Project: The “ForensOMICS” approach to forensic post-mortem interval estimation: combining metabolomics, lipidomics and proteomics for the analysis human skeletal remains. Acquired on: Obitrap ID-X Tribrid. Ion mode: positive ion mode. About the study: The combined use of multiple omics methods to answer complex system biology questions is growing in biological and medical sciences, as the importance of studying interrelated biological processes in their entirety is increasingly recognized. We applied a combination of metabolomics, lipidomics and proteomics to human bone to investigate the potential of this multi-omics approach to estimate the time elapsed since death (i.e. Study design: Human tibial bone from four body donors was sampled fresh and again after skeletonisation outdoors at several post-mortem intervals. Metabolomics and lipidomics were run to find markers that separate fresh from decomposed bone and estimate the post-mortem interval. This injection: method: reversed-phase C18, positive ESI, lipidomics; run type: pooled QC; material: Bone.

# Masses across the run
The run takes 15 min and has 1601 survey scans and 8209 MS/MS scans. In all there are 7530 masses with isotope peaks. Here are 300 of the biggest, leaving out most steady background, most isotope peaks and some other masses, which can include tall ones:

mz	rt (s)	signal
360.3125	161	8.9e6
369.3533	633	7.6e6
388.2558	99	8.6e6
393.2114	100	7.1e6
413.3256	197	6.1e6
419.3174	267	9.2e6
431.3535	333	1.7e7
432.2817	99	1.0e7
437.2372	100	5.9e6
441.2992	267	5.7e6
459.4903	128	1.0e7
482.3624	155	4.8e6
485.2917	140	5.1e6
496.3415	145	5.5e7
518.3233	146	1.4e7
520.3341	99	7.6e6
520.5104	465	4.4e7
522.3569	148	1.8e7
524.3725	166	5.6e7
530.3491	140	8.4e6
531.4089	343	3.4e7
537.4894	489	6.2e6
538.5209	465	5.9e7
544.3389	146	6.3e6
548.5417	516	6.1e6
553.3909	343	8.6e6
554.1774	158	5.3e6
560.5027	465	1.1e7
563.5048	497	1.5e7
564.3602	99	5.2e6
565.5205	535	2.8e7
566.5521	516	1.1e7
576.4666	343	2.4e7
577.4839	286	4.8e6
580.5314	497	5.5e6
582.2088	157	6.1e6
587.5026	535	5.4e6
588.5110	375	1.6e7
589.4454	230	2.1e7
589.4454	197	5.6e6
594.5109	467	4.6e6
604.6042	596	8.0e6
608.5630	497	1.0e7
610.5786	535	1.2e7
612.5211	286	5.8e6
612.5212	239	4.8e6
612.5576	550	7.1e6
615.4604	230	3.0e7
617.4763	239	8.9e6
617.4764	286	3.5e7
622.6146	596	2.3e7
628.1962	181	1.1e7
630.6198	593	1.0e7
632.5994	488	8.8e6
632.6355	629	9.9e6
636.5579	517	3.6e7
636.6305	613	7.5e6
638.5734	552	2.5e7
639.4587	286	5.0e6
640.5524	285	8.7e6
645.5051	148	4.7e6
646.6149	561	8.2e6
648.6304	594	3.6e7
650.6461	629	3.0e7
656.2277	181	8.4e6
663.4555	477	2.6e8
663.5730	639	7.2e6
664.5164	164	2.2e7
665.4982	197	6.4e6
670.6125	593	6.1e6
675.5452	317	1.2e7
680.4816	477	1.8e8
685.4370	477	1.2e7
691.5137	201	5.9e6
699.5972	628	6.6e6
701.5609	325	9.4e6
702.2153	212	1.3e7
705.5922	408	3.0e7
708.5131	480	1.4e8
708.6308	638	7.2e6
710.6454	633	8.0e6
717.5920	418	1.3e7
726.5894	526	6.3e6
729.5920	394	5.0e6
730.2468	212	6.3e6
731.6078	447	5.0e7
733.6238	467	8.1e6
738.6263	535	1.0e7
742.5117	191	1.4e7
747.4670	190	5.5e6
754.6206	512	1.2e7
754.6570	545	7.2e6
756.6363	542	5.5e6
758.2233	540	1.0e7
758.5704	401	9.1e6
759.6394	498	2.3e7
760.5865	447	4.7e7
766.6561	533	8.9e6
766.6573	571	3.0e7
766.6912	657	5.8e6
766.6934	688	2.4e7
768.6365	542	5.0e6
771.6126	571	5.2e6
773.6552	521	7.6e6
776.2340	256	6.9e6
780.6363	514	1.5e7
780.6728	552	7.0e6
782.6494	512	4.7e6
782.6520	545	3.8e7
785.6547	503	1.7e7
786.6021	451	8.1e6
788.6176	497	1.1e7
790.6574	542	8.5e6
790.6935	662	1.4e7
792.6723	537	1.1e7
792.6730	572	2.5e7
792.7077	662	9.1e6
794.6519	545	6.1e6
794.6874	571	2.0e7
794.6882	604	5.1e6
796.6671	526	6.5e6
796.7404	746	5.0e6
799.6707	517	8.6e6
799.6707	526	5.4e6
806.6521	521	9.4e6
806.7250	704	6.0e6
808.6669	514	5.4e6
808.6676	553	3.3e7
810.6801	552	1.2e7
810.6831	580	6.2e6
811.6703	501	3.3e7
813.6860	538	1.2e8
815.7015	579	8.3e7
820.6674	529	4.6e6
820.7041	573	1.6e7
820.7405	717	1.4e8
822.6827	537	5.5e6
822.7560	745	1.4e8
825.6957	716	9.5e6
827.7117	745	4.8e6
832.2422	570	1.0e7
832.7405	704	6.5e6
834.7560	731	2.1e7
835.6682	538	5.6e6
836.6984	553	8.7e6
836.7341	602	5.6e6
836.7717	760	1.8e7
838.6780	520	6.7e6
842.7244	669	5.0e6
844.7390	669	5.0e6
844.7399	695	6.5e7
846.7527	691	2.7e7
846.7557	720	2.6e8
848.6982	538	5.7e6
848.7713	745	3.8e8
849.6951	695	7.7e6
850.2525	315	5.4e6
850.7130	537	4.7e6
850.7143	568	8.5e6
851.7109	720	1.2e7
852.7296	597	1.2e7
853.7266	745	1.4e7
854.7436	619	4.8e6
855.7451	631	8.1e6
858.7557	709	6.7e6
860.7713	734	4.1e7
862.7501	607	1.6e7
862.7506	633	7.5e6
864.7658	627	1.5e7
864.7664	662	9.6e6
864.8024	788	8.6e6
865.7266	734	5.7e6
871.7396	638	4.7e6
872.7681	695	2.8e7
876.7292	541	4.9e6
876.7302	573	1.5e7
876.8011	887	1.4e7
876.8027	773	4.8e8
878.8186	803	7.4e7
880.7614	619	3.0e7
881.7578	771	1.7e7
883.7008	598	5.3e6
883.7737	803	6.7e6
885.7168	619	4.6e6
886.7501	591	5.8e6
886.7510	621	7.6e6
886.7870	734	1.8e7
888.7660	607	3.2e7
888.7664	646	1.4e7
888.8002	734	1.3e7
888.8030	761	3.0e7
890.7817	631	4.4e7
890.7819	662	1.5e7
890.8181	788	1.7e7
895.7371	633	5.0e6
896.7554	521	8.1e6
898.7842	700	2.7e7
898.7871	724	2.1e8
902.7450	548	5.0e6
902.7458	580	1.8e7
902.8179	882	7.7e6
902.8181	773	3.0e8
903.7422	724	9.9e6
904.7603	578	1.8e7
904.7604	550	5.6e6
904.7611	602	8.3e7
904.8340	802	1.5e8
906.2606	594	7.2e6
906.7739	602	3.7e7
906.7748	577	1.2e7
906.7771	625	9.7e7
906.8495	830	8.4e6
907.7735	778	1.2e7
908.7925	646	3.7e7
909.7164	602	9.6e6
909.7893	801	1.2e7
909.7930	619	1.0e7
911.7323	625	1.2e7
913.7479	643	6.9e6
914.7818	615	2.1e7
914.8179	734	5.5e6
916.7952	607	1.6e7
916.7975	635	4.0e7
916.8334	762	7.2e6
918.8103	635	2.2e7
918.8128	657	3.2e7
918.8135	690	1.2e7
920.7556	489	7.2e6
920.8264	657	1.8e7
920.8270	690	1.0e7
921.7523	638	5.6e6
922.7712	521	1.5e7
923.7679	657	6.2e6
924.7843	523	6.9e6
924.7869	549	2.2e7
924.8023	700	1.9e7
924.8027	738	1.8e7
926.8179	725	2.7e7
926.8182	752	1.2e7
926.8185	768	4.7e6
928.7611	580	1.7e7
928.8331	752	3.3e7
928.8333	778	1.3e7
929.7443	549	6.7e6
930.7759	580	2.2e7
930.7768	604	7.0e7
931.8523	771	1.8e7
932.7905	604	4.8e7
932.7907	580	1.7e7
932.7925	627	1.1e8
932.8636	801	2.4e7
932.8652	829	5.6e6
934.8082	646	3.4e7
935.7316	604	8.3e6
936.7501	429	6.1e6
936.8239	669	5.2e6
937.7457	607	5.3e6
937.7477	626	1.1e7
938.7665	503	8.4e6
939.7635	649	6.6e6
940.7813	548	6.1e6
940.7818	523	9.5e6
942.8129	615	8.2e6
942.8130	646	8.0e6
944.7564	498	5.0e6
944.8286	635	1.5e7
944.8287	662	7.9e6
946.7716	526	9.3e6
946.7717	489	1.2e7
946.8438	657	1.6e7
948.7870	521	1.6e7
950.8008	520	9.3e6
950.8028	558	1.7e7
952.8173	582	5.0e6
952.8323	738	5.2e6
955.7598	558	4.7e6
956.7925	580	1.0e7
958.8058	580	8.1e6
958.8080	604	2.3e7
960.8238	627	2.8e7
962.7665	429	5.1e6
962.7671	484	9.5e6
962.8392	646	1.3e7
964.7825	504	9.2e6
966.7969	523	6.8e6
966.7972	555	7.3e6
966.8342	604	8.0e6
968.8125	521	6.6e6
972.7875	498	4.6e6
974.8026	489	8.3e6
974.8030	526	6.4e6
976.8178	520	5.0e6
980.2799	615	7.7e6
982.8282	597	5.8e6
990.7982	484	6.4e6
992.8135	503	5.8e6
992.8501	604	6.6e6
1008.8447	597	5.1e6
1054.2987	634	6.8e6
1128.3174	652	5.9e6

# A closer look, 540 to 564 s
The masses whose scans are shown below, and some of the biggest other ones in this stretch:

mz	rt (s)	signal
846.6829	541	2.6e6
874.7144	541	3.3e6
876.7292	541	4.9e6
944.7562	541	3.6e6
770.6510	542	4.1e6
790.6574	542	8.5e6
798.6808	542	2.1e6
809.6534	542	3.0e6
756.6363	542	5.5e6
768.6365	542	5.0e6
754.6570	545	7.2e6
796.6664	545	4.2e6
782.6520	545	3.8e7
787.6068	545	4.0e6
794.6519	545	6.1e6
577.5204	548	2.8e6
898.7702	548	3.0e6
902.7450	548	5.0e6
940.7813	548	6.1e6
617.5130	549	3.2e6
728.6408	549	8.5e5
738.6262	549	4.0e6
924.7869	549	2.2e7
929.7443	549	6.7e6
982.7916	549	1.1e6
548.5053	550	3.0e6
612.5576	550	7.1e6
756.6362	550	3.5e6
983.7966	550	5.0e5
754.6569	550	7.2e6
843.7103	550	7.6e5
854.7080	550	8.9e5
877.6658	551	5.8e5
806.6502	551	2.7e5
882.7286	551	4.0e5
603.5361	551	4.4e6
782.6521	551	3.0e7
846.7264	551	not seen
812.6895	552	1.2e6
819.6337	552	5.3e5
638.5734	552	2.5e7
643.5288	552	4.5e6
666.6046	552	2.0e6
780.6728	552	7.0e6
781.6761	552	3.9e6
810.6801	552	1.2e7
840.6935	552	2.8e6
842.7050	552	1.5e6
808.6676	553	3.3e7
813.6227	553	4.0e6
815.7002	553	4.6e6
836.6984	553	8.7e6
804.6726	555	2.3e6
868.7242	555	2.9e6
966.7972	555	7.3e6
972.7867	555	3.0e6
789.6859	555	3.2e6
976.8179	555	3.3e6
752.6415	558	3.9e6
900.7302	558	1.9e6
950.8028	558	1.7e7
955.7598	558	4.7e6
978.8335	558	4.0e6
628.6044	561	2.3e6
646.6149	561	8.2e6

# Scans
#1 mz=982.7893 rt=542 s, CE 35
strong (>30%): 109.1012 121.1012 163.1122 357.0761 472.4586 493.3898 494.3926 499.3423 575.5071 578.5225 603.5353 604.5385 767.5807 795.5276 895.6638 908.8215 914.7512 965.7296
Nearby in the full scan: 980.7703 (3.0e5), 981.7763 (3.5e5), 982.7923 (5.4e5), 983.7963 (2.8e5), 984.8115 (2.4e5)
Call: Fragments with one fitting formula: 163.1122 C11H15O+, 121.1012 C9H13+, 109.1012 C8H13+. No formula scored well. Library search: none.

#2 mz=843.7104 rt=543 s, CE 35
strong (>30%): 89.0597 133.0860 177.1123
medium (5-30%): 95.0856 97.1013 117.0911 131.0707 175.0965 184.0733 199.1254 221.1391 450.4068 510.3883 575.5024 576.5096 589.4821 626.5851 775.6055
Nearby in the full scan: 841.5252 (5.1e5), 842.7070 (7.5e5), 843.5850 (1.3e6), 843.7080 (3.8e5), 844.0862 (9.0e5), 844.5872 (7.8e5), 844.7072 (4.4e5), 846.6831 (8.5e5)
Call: Fragments with one fitting formula: 131.0707 C6H11O3+, 117.0911 C6H13O2+, 97.1013 C7H13+, 95.0856 C7H11+, 89.0597 C4H9O2+. Often a marker: 89.0597 (polyethylene glycol unit); isomers are possible. No formula scored well. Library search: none. The spectrum may be mixed.

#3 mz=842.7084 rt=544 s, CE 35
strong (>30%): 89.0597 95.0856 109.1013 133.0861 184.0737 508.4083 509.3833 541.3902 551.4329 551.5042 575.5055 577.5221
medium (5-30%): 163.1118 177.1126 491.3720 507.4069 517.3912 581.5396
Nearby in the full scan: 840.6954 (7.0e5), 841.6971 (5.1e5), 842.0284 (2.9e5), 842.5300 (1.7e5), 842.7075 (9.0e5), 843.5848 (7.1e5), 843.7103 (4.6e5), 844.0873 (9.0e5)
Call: Fragments with one fitting formula: 163.1118 C11H15O+, 109.1013 C8H13+, 95.0856 C7H11+, 89.0597 C4H9O2+. Often a marker: 89.0597 (polyethylene glycol unit); isomers are possible. No formula scored well. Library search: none.

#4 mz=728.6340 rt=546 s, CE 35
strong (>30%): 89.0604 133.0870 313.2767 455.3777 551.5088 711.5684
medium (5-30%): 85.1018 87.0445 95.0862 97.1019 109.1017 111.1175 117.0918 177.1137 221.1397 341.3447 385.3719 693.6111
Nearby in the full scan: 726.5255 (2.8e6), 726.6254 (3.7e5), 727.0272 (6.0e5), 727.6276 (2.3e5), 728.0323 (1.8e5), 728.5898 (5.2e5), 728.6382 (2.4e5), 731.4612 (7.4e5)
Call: Fragments with one fitting formula: 117.0918 C6H13O2+, 111.1175 C8H15+, 109.1017 C8H13+, 97.1019 C7H13+, 95.0862 C7H11+, 89.0604 C4H9O2+, 87.0445 C4H7O2+, 85.1018 C6H13+. Often a marker: 89.0604 (polyethylene glycol unit); isomers are possible. No formula scored well. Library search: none. The spectrum may be mixed.

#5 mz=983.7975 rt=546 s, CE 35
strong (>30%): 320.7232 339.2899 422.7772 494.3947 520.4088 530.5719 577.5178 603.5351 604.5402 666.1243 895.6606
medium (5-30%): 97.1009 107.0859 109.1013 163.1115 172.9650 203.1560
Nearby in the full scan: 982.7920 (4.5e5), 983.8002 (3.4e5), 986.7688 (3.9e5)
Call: Fragments with one fitting formula: 109.1013 C8H13+, 107.0859 C8H11+, 97.1009 C7H13+. No formula scored well. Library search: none.

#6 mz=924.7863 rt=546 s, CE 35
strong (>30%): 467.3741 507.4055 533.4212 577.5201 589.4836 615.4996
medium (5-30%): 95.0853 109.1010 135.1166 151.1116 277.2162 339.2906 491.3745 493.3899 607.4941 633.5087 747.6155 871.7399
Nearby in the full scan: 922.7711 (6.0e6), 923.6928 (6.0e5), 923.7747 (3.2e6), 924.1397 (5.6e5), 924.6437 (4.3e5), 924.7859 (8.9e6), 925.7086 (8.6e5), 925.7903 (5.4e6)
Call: Ion formula probably C55H106NO9+.
Peaks: 871.7399 = C55H99O7+ (2 H2O + NH3 lost); 607.4941 = C37H67O6+; 577.5201 = C37H69O4+; 507.4055 = C31H55O5+; 493.3899 = C30H53O5+; 491.3745 = C30H51O5+; 467.3741 = C28H51O5+; 339.2906 = C21H39O3+; 277.2162 = C18H29O2+; 151.1116 = C10H15O+; 135.1166 = C10H15+; 109.1010 = C8H13+; 95.0853 = C7H11+

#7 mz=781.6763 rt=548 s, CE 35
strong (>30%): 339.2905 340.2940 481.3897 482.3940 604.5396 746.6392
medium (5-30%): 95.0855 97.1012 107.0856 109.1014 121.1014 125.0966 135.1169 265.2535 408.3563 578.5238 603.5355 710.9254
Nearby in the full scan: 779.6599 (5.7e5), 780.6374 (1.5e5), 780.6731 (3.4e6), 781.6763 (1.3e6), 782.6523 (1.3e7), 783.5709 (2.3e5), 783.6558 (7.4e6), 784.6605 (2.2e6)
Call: Composition C47H90NO7+; not identified further. What was isolated is the M+1 isotope of that ion.

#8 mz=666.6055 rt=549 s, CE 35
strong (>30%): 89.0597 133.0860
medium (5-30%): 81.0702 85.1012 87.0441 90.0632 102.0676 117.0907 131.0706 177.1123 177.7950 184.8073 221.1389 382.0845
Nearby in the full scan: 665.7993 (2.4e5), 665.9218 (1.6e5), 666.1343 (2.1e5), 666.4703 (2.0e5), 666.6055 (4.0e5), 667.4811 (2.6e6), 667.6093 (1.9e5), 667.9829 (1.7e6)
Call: C41H80NO5+; most likely C41H76O5 as [M+NH4]+. No structure assigned. Likely class: Glycerolipids. This scan alone may not settle the call. The spectrum may be mixed.
Peaks: 131.0706 = C6H11O3+; 117.0907 = C6H13O2+; 87.0441 = C4H7O2+; 85.1012 = C6H13+; 81.0702 = C6H9+

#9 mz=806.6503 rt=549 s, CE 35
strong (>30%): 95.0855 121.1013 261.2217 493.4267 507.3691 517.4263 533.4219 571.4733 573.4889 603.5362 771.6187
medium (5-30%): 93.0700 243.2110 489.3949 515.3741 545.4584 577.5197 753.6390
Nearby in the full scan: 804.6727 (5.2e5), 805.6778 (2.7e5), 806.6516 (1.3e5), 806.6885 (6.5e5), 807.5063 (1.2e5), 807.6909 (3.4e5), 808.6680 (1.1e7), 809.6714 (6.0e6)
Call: Lipid HexCer 40:1;O2 (C46H89NO8, [M+Na]+); chains and positions are not fixed. Another ion of the same compound would help confirm this.
Peaks: 603.5362 = C39H71O4+; 577.5197 = C37H69O4+; 493.4267 = C31H57O4+; 261.2217 = C18H29O+; 243.2110 = C18H27+; 121.1013 = C9H13+; 95.0855 = C7H11+; 93.0700 = C7H9+

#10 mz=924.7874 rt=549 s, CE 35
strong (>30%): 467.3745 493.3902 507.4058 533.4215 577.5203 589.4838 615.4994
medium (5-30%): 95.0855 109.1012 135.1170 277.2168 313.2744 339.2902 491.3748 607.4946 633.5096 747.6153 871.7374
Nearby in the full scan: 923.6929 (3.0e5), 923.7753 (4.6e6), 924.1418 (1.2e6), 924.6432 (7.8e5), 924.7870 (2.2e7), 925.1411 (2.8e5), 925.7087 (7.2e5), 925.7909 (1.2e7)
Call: Ion formula probably C55H106NO9+.
Peaks: 871.7374 = C55H99O7+ (2 H2O + NH3 lost); 607.4946 = C37H67O6+; 577.5203 = C37H69O4+; 507.4058 = C31H55O5+; 493.3902 = C30H53O5+; 491.3748 = C30H51O5+; 467.3745 = C28H51O5+; 339.2902 = C21H39O3+; 313.2744 = C19H37O3+; 277.2168 = C18H29O2+; 135.1170 = C10H15+; 109.1012 = C8H13+; 95.0855 = C7H11+

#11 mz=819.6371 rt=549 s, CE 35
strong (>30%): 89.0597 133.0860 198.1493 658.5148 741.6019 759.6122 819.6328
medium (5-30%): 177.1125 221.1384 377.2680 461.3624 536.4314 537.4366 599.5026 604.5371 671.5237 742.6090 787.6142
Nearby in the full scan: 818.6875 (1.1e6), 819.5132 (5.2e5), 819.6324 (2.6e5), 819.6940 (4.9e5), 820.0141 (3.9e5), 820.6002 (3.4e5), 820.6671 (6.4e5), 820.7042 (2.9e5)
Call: Fragments with one fitting formula: 89.0597 C4H9O2+. Often a marker: 89.0597 (polyethylene glycol unit); isomers are possible. No formula scored well. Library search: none. The spectrum may be mixed.

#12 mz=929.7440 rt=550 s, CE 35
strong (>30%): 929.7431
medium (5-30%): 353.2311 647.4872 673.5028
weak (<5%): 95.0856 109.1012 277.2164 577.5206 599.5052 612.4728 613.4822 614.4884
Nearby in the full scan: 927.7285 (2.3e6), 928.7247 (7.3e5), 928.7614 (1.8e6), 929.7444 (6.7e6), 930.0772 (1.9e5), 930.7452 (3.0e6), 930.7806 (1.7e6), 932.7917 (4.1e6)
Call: Ion formula probably C55H102NaO9+.
Peaks: 929.7431 = C55H102NaO9+ precursor; 673.5028 = C39H70NaO7+; 613.4822 = C37H66NaO5+; 599.5052 = C39H67O4+; 577.5206 = C37H69O4+; 277.2164 = C18H29O2+; 109.1012 = C8H13+; 95.0856 = C7H11+

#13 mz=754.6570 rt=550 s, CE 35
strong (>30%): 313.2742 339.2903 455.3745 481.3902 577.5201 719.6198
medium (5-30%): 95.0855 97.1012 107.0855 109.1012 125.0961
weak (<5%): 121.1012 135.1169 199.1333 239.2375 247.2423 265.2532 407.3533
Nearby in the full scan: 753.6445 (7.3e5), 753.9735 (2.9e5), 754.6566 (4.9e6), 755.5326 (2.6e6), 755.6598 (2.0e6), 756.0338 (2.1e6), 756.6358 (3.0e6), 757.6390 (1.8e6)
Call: Ion formula probably C45H88NO7+.
Peaks: 719.6198 = C45H83O6+ (H2O + NH3 lost); 577.5201 = C37H69O4+ (C8H19NO3 lost); 481.3902 = C29H53O5+; 455.3745 = C27H51O5+; 407.3533 = C26H47O3+; 339.2903 = C21H39O3+; 313.2742 = C19H37O3+; 265.2532 = C18H33O+; 199.1333 = C11H19O3+; 135.1169 = C10H15+; 125.0961 = C8H13O+; 109.1012 = C8H13+; 107.0855 = C8H11+; 97.1012 = C7H13+; 95.0855 = C7H11+

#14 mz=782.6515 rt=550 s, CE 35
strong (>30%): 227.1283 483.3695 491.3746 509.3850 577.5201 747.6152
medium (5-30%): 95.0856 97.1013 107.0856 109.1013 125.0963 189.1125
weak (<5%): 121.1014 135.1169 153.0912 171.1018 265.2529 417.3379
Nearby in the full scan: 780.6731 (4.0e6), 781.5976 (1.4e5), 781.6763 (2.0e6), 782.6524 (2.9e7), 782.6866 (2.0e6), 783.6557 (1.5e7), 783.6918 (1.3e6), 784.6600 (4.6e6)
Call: Ion formula probably C46H88NO8+.
Peaks: 747.6152 = C46H83O7+ (H2O + NH3 lost); 577.5201 = C37H69O4+; 509.3850 = C30H53O6+; 483.3695 = C28H51O6+; 417.3379 = C27H45O3+; 265.2529 = C18H33O+; 227.1283 = C12H19O4+; 189.1125 = C9H17O4+; 171.1018 = C9H15O3+; 125.0963 = C8H13O+; 121.1014 = C9H13+; 109.1013 = C8H13+; 107.0856 = C8H11+; 97.1013 = C7H13+; 95.0856 = C7H11+

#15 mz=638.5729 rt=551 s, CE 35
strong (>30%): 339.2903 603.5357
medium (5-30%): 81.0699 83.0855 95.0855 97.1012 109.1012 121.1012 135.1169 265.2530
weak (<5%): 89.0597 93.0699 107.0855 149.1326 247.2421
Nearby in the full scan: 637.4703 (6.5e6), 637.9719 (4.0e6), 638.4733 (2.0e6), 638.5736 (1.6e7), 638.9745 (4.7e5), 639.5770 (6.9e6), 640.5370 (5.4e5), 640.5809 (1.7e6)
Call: diacylglycerol; DG 18:1_18:1; C39H72O5; [M+NH4]+. Chain lengths come from the fragments; sn-positions and double-bond positions are open.
Peaks: 603.5357 = C39H71O4+ (H2O + NH3 lost); 339.2903 = C21H39O3+; 265.2530 = C18H33O+; 135.1169 = C10H15+; 121.1012 = C9H13+; 109.1012 = C8H13+; 97.1012 = C7H13+; 95.0855 = C7H11+; 93.0699 = C7H9+; 83.0855 = C6H11+; 81.0699 = C6H9+

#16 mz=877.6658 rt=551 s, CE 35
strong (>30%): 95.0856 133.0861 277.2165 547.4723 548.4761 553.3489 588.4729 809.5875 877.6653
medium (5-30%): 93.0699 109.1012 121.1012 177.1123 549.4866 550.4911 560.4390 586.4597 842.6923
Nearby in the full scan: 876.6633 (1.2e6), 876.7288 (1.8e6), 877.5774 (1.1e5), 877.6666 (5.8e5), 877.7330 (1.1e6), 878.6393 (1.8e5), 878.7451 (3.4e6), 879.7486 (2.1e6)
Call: Fragments with one fitting formula: 121.1012 C9H13+, 109.1012 C8H13+, 95.0856 C7H11+, 93.0699 C7H9+. No formula scored well. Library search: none. The spectrum may be mixed.

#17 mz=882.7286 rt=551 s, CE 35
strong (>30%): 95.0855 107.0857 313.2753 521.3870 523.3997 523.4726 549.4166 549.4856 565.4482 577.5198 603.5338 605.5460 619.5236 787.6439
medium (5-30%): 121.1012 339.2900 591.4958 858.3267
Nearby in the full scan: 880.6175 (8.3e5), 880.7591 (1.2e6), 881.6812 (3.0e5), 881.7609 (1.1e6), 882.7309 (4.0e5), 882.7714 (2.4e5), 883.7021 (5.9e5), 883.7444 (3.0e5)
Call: Fragments with one fitting formula: 121.1012 C9H13+, 107.0857 C8H11+, 95.0855 C7H11+. No formula scored well. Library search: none.

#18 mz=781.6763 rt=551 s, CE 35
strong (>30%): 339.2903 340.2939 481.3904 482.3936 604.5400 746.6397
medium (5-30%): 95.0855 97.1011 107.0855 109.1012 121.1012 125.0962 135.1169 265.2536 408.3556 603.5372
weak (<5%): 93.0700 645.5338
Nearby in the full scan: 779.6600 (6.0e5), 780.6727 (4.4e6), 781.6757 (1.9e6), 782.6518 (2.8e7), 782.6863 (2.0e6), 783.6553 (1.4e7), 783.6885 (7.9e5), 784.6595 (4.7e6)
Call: C47H90NO7+; most likely C47H86O7 as [M+NH4]+. No structure assigned. Likely class: Glycerolipids. What was isolated is the M+1 isotope of that ion.

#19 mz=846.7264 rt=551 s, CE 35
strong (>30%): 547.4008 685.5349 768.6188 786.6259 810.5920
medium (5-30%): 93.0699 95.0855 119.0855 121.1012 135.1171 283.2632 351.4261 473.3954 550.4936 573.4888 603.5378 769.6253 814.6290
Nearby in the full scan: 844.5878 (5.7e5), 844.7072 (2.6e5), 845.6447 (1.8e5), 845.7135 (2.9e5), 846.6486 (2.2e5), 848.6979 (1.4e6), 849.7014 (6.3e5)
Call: Fragments with one fitting formula: 135.1171 C10H15+, 121.1012 C9H13+, 119.0855 C9H11+, 95.0855 C7H11+, 93.0699 C7H9+. No formula scored well. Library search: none.

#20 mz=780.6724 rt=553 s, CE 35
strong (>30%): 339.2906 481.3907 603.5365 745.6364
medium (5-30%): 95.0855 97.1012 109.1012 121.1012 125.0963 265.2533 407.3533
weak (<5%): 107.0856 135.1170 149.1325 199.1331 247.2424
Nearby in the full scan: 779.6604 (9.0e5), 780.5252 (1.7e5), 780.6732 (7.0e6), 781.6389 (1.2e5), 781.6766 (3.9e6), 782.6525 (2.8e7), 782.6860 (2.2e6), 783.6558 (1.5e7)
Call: C47H90NO7+; most likely C47H86O7 as [M+NH4]+. No structure assigned. Likely class: Glycerolipids.
Peaks: 745.6364 = C47H85O6+ (H2O + NH3 lost); 603.5365 = C39H71O4+ (C8H19NO3 lost); 481.3907 = C29H53O5+; 407.3533 = C26H47O3+; 339.2906 = C21H39O3+; 265.2533 = C18H33O+; 199.1331 = C11H19O3+; 149.1325 = C11H17+; 135.1170 = C10H15+; 125.0963 = C8H13O+; 121.1012 = C9H13+; 109.1012 = C8H13+; 97.1012 = C7H13+; 95.0855 = C7H11+

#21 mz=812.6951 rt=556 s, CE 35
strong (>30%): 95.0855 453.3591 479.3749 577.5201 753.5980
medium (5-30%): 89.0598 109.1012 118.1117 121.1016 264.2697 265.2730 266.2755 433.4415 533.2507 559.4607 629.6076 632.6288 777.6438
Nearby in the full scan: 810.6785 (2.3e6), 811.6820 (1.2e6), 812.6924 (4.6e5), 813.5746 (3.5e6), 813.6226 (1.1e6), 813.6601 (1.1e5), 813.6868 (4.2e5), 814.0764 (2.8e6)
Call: Precursor loses C6H12O6 to 632.6288. Fragments with one fitting formula: 121.1016 C9H13+, 109.1012 C8H13+, 95.0855 C7H11+, 89.0598 C4H9O2+. No formula scored well. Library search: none.

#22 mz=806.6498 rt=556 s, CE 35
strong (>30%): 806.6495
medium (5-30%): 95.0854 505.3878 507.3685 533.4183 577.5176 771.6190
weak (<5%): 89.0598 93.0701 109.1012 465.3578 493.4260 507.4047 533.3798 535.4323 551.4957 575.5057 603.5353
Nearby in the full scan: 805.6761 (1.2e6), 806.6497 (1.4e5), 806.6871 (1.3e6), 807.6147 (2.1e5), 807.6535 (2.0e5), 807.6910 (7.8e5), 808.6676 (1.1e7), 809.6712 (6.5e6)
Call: Fragments with one fitting formula: 109.1012 C8H13+, 95.0854 C7H11+, 93.0701 C7H9+, 89.0598 C4H9O2+. Often a marker: 89.0598 (polyethylene glycol unit); isomers are possible. No formula scored well. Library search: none. The spectrum may be mixed.

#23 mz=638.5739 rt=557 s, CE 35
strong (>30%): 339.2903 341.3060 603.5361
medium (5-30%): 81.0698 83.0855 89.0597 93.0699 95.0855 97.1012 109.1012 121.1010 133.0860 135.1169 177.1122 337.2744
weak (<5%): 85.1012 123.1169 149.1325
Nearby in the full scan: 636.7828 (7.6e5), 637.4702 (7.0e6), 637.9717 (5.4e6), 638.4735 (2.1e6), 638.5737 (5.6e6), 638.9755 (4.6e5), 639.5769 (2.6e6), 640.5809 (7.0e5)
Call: Ion formula probably C39H76NO5+. The spectrum may be mixed.
Peaks: 603.5361 = C39H71O4+ (H2O + NH3 lost); 341.3060 = C21H41O3+; 339.2903 = C21H39O3+; 337.2744 = C21H37O3+; 149.1325 = C11H17+; 135.1169 = C10H15+; 123.1169 = C9H15+; 121.1010 = C9H13+; 109.1012 = C8H13+; 97.1012 = C7H13+; 95.0855 = C7H11+; 93.0699 = C7H9+; 85.1012 = C6H13+; 83.0855 = C6H11+; 81.0698 = C6H9+

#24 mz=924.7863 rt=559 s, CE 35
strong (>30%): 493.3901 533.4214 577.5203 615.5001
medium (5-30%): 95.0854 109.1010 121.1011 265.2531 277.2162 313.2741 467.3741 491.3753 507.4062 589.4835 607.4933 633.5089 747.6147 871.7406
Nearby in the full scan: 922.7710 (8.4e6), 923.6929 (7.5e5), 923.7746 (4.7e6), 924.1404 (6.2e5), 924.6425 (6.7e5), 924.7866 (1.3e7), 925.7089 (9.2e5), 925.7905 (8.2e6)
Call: Ion formula probably C55H106NO9+.
Peaks: 871.7406 = C55H99O7+ (2 H2O + NH3 lost); 607.4933 = C37H67O6+; 577.5203 = C37H69O4+; 507.4062 = C31H55O5+; 493.3901 = C30H53O5+; 467.3741 = C28H51O5+; 313.2741 = C19H37O3+; 277.2162 = C18H29O2+; 265.2531 = C18H33O+; 121.1011 = C9H13+; 109.1010 = C8H13+; 95.0854 = C7H11+

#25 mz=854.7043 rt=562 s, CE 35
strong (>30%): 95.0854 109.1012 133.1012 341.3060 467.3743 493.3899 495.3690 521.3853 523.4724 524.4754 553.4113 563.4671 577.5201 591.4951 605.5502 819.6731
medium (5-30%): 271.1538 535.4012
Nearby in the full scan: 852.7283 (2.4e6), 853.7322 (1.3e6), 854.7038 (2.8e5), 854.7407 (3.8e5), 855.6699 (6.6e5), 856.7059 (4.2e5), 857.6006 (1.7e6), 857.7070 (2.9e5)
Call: Fragments with one fitting formula: 109.1012 C8H13+, 95.0854 C7H11+. No formula scored well. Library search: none. The spectrum may be mixed.

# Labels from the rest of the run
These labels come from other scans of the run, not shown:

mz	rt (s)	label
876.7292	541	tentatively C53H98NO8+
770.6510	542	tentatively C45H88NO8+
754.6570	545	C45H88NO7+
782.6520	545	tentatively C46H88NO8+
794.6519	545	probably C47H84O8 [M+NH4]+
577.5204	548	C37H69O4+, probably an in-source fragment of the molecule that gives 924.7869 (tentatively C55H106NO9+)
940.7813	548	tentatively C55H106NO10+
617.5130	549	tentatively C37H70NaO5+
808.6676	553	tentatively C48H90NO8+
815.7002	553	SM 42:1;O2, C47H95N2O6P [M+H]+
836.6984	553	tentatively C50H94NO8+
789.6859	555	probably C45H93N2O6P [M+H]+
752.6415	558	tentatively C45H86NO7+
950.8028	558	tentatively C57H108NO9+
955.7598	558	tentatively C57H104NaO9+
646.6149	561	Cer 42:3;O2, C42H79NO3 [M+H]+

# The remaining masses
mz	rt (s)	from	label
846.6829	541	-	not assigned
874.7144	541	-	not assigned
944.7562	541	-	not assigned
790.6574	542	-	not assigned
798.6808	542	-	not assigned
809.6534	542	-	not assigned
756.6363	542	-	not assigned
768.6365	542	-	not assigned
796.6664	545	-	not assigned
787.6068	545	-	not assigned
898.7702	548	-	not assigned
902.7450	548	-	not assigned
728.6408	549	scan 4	not assigned
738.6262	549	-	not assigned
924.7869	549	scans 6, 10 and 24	tentatively C55H106NO9+
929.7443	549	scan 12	tentatively C55H102NaO9+
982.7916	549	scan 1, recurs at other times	not assigned (perhaps background, or a peak's tail)
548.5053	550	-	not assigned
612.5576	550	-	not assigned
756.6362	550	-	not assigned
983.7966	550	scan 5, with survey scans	probably an isotope peak of 982.7916
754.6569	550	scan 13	tentatively C45H88NO7+
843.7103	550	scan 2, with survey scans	probably an isotope peak of 842.7050
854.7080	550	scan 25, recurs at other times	not assigned (perhaps background, or a peak's tail)
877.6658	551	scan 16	not assigned
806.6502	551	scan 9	likely HexCer 40:1;O2, C46H89NO8 [M+Na]+
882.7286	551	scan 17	not assigned
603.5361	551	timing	probably [M+H-H2O]+ of the molecule that gives 638.5734 (DG 18:1_18:1)
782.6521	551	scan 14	tentatively C46H88NO8+
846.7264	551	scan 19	not assigned
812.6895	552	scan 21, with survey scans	probably an isotope peak of 810.6801
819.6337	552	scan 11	not assigned
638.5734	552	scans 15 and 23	DG 18:1_18:1, C39H72O5 [M+NH4]+
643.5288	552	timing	probably [M+Na]+ of the molecule that gives 638.5734 (DG 18:1_18:1)
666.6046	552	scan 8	probably C41H76O5 [M+NH4]+ (the spectrum may be mixed)
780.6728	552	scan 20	probably C47H86O7 [M+NH4]+
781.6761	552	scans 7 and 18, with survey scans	probably an isotope peak of 780.6728
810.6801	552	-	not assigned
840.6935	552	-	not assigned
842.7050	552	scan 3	not assigned
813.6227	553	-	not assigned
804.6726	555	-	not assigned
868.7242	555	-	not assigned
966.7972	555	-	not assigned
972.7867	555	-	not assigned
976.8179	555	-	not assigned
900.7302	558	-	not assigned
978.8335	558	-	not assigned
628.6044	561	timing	probably [M+H-H2O]+ of the molecule that gives 646.6149 (Cer 42:3;O2)

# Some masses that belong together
- At 552 s, 3 masses probably come from one molecule, DG 18:1_18:1 (C39H72O5): 638.5734 [M+NH4]+, 643.5288 [M+Na]+ and 603.5361 [M+H-H2O]+.
- At 561 s, 2 masses probably come from one molecule, Cer 42:3;O2 (C42H79NO3): 646.6149 [M+H]+ and 628.6044 [M+H-H2O]+.